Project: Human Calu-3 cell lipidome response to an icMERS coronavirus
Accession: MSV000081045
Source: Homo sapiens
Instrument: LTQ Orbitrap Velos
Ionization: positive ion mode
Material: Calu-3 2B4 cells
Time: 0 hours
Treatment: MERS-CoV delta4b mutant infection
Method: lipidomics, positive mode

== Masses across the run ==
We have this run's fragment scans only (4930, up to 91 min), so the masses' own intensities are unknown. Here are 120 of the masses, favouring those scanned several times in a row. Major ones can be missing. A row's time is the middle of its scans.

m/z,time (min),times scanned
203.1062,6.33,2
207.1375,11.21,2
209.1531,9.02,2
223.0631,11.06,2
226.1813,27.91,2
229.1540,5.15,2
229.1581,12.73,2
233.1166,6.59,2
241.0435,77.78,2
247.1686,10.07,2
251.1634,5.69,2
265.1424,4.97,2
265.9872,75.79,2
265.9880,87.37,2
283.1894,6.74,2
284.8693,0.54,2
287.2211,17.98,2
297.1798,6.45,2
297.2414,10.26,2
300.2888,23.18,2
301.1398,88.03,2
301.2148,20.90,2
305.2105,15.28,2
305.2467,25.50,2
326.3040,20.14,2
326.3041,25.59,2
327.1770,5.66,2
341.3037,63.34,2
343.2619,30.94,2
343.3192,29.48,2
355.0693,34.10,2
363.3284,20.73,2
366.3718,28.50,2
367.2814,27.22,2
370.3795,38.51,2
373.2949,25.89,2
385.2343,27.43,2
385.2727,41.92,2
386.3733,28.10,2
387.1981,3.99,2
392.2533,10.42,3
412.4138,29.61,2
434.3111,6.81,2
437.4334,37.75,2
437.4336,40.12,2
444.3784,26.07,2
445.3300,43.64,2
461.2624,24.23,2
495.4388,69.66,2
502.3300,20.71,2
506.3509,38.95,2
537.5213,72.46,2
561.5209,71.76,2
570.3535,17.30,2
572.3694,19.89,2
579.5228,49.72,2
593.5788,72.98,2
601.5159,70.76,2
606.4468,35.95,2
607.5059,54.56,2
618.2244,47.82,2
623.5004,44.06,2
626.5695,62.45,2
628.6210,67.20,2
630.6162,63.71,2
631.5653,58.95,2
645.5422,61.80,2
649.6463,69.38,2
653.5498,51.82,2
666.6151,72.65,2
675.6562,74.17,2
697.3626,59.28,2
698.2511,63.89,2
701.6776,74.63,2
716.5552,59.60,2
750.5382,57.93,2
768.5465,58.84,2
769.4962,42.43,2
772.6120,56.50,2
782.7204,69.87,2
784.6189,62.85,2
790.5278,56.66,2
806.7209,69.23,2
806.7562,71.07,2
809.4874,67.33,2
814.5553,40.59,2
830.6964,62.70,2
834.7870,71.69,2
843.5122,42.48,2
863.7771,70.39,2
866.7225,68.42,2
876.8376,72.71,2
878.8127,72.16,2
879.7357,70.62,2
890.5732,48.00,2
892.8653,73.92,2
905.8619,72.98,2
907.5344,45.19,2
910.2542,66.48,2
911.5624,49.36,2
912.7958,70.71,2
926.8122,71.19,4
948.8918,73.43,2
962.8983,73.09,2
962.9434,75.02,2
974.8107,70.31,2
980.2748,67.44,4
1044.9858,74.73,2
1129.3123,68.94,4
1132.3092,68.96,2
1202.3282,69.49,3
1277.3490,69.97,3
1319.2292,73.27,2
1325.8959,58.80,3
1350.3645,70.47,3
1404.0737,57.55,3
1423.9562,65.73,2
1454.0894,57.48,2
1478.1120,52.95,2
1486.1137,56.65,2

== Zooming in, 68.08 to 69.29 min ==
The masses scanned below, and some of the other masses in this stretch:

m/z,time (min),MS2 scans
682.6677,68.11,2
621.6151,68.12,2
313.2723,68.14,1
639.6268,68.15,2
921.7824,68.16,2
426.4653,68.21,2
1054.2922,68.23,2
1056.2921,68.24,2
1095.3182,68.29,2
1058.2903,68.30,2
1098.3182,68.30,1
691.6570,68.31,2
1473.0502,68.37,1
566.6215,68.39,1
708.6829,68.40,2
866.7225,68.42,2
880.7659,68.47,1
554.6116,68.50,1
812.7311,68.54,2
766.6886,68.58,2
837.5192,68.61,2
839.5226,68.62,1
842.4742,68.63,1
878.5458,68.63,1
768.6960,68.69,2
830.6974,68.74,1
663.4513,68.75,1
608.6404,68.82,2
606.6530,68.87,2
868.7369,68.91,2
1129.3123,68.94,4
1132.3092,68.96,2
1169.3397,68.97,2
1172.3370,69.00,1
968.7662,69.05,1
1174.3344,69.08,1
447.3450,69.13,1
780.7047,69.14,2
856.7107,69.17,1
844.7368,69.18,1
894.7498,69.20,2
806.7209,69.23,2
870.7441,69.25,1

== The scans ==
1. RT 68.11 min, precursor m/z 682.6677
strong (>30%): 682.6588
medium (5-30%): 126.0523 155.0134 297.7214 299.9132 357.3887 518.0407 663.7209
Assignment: Tentative composition C43H88NO4+. This scan alone may not settle the call.

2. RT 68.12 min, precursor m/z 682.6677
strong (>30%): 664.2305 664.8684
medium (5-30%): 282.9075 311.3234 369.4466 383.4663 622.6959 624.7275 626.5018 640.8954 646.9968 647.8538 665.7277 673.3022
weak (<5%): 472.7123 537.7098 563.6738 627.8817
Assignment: Tentative composition C43H88NO4+. This scan alone may not settle the call.

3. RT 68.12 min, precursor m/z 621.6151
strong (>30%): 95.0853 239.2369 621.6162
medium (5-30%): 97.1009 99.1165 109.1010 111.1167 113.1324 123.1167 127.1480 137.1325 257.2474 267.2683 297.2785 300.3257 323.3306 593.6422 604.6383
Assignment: Tentative formulas, best first: C41H81O3+, score 0.52. Top candidate: [M+H]+ of C41H80O3. Under C41H81O3+: assigned ions: 323.3306 C22H43O+, 297.2785 C19H37O2+, 267.2683 C18H35O+, 257.2474 C16H33O2+, 239.2369 C16H31O+, 137.1325 C10H17+, 127.1480 C9H19+, 123.1167 C9H15+, 113.1324 C8H17+, 111.1167 C8H15+, 109.1010 C8H13+, 99.1165 C7H15+, 97.1009 C7H13+, 95.0853 C7H11+. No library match.

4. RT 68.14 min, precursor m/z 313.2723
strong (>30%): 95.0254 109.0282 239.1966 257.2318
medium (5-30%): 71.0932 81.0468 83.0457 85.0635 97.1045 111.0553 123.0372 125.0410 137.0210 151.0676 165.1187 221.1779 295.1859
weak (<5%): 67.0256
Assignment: Tentative composition C19H37O3+. This scan alone may not settle the call. Much of the strong signal is not assigned to this ion.

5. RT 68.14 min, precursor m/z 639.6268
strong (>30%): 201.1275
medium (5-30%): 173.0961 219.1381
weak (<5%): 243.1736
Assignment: Level 4: C41H82O4 | [M+H]+.

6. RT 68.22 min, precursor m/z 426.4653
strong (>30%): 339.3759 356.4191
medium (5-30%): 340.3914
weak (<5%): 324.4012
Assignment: Ion formula C28H60NO+; adduct and structure open. This scan alone may not settle the call. Much of the strong signal is not assigned to this ion.

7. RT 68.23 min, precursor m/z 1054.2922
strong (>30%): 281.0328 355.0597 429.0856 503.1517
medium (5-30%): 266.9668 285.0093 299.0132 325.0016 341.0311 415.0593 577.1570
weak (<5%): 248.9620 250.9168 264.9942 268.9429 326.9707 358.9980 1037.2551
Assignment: Likely siloxane background ion. This scan alone may not settle the call.

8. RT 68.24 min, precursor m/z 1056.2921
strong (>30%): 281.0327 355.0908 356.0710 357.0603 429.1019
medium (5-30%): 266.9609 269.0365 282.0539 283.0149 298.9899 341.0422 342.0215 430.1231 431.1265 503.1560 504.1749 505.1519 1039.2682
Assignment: Likely siloxane background ion. This scan alone may not settle the call.

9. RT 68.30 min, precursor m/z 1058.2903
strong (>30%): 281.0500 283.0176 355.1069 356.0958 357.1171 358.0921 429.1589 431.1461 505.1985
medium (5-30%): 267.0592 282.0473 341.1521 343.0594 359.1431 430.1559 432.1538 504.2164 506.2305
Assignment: Likely siloxane background ion. This scan alone may not settle the call.

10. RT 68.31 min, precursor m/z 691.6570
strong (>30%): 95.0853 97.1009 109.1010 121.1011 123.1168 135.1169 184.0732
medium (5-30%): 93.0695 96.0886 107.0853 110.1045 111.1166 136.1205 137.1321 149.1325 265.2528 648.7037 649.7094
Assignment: Tentative formulas, best first: C45H87O4+, score 0.77. Top candidate: [M+H]+ of C45H86O4. Under C45H87O4+: assigned product ions: 265.2528 C18H33O+, 149.1325 C11H17+, 137.1321 C10H17+, 135.1169 C10H15+, 123.1168 C9H15+, 121.1011 C9H13+, 111.1166 C8H15+, 109.1010 C8H13+, 107.0853 C8H11+, 97.1009 C7H13+, 95.0853 C7H11+, 93.0695 C7H9+. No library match.

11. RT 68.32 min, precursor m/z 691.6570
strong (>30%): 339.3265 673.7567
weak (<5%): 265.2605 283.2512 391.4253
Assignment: Likely inorganic or metal-containing ion.

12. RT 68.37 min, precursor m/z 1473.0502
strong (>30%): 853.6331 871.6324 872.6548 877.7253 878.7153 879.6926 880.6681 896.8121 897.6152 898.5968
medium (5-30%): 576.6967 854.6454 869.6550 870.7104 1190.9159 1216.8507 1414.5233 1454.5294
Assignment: Tentative composition C81H152NO17P2+. This scan alone may not settle the call. Much of the strong signal is not assigned to this ion.

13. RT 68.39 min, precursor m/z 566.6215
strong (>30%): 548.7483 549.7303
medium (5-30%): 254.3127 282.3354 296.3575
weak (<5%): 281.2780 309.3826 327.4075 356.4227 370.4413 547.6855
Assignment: Ion formula C38H80NO+; adduct and structure open. This scan alone may not settle the call.

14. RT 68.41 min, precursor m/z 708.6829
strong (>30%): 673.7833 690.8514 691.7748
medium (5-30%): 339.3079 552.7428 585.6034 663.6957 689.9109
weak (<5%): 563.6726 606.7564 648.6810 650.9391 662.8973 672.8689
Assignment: Tentative composition C45H90NO4+. This scan alone may not settle the call. Much of the strong signal is not assigned to this ion.

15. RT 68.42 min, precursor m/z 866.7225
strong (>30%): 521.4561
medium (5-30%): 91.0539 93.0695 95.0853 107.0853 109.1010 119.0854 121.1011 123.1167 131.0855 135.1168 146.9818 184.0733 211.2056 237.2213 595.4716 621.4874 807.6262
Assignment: triacylglycerol; TG 52:7; C55H92O6; [M+NH4]+.
Peaks: 91.0539 C7H7+; 93.0695 C7H9+; 95.0853 C7H11+; 107.0853 C8H11+; 109.1010 C8H13+; 119.0854 C9H11+; 121.1011 C9H13+; 123.1167 C9H15+; 131.0855 C10H11+; 135.1168 C10H15+; 211.2056 C14H27O+; 237.2213 C16H29O+; 521.4561 C33H61O4+; 595.4716 C39H63O4+; 621.4874 C41H65O4+

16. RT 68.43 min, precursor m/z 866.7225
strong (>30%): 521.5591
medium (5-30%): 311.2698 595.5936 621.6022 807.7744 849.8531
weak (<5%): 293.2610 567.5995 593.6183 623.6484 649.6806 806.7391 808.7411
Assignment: Ion formula C55H96NO6+; adduct and structure open. This scan alone may not settle the call.

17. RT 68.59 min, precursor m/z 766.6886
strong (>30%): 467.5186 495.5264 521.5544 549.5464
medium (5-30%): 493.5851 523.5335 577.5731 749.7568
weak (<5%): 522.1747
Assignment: Ion formula C47H92NO6+; adduct and structure open. This scan alone may not settle the call.
Peaks: 467.5186 C32H67O+

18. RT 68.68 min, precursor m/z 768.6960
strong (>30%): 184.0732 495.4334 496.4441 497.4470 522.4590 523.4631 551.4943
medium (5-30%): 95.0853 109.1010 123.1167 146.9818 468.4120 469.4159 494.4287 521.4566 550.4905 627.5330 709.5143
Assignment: Fragments with one fitting formula: 123.1167 C9H15+, 109.1010 C8H13+, 95.0853 C7H11+. No formula scored well. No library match.

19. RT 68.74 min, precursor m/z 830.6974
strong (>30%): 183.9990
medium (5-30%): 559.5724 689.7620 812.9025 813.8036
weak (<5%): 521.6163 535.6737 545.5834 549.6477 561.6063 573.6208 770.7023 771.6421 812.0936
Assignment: Tentative composition C48H97NO7P+. This scan alone may not settle the call.

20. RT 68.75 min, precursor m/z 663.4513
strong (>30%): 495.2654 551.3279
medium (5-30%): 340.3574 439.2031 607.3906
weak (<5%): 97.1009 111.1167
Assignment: Level 2: Tris(2,4-di-tert-butylphenyl)phosphate | C42H63O4P | [M+H]+ | CC(C)(C)c1cc(C(C)(C)C)ccc1OP(=O)(Oc1ccc(C(C)(C)C)cc1C(C)(C)C)Oc1ccc(C(C)(C)C)cc1C(C)(C)C.
Peaks: 439.2031 C26H32O4P+; 495.2654 C30H40O4P+; 551.3279 C34H48O4P+; 607.3906 C38H56O4P+

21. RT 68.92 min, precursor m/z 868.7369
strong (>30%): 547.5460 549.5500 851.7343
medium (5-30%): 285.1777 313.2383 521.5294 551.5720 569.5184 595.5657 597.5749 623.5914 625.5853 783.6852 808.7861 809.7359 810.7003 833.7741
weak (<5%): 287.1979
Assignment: Tentative composition C55H98NO6+.
Peaks: 313.2383 C18H33O4+; 521.5294 C35H69O2+; 547.5460 C37H71O2+; 569.5184 C38H67NO2+•; 595.5657 C38H75O4+; 783.6852 C51H91O5+; 809.7359 C54H97O4+; 810.7003 C52H92NO5+; 851.7343 C55H97NO5+•

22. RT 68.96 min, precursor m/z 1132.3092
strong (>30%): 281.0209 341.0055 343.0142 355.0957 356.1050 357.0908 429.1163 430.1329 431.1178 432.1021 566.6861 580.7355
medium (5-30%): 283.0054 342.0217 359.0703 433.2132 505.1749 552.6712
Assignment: Likely siloxane background ion. This scan alone may not settle the call.

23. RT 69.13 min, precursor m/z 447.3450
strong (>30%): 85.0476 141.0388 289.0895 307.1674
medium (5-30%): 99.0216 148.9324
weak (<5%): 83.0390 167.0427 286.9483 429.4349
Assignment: Ion formula C28H47O4+; adduct and structure open. This scan alone may not settle the call. Much of the strong signal is not assigned to this ion.

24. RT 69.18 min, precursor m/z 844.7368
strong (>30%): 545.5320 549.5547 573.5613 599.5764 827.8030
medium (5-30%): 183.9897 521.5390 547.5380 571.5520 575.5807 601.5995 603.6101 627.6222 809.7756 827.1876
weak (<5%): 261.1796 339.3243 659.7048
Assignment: Tentative composition C53H98NO6+. This scan alone may not settle the call. Much of the strong signal is not assigned to this ion.

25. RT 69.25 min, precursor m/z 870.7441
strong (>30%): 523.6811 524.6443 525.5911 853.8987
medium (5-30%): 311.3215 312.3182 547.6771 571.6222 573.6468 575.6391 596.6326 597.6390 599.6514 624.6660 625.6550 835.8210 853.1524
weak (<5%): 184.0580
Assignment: Tentative composition C55H98NO6+. What was isolated is the M+2 isotope of that ion.

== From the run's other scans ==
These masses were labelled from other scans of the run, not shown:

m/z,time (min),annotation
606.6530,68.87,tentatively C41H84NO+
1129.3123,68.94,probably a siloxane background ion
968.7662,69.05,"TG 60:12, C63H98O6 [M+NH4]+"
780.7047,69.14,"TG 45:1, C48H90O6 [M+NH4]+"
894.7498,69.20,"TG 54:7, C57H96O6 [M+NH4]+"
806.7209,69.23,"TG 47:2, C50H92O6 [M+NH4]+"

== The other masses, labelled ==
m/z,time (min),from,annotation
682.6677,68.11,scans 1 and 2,tentatively C43H88NO4+
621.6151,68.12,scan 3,unlabelled
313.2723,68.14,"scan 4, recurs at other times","tentatively C19H37O3+ (the spectrum may be mixed) (perhaps background, or a peak's tail)"
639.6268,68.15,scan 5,probably C41H82O4 [M+H]+
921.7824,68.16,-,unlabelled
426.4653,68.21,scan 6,probably C28H60NO+ (the spectrum may be mixed)
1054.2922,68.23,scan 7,probably a siloxane background ion
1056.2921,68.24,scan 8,probably a siloxane background ion
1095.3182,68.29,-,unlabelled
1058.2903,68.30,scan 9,probably a siloxane background ion
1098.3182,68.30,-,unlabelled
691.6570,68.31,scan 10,unlabelled
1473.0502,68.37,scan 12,tentatively C81H152NO17P2+ (the spectrum may be mixed)
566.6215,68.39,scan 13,probably C38H80NO+
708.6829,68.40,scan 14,tentatively C45H90NO4+ (the spectrum may be mixed)
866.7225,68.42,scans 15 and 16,"TG 52:7, C55H92O6 [M+NH4]+"
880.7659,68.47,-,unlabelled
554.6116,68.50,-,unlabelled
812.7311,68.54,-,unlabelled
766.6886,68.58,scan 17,probably C47H92NO6+
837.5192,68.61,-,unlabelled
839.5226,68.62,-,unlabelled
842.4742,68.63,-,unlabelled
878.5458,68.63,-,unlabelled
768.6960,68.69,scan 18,unlabelled
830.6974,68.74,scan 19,tentatively C48H97NO7P+
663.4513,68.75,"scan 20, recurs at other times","putatively Tris(2,4-di-tert-butylphenyl)phosphate, C42H63O4P [M+H]+, usually a lab contaminant (perhaps background, or a peak's tail)"
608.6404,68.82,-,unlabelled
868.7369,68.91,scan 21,tentatively C55H98NO6+
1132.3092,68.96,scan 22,probably a siloxane background ion
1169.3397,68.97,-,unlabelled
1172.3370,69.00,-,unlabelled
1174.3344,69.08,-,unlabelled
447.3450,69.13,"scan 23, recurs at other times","probably C28H47O4+ (the spectrum may be mixed) (perhaps background, or a peak's tail)"
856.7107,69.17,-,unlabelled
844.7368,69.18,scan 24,tentatively C53H98NO6+ (the spectrum may be mixed)
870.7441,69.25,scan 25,perhaps an isotope peak of C55H98NO6+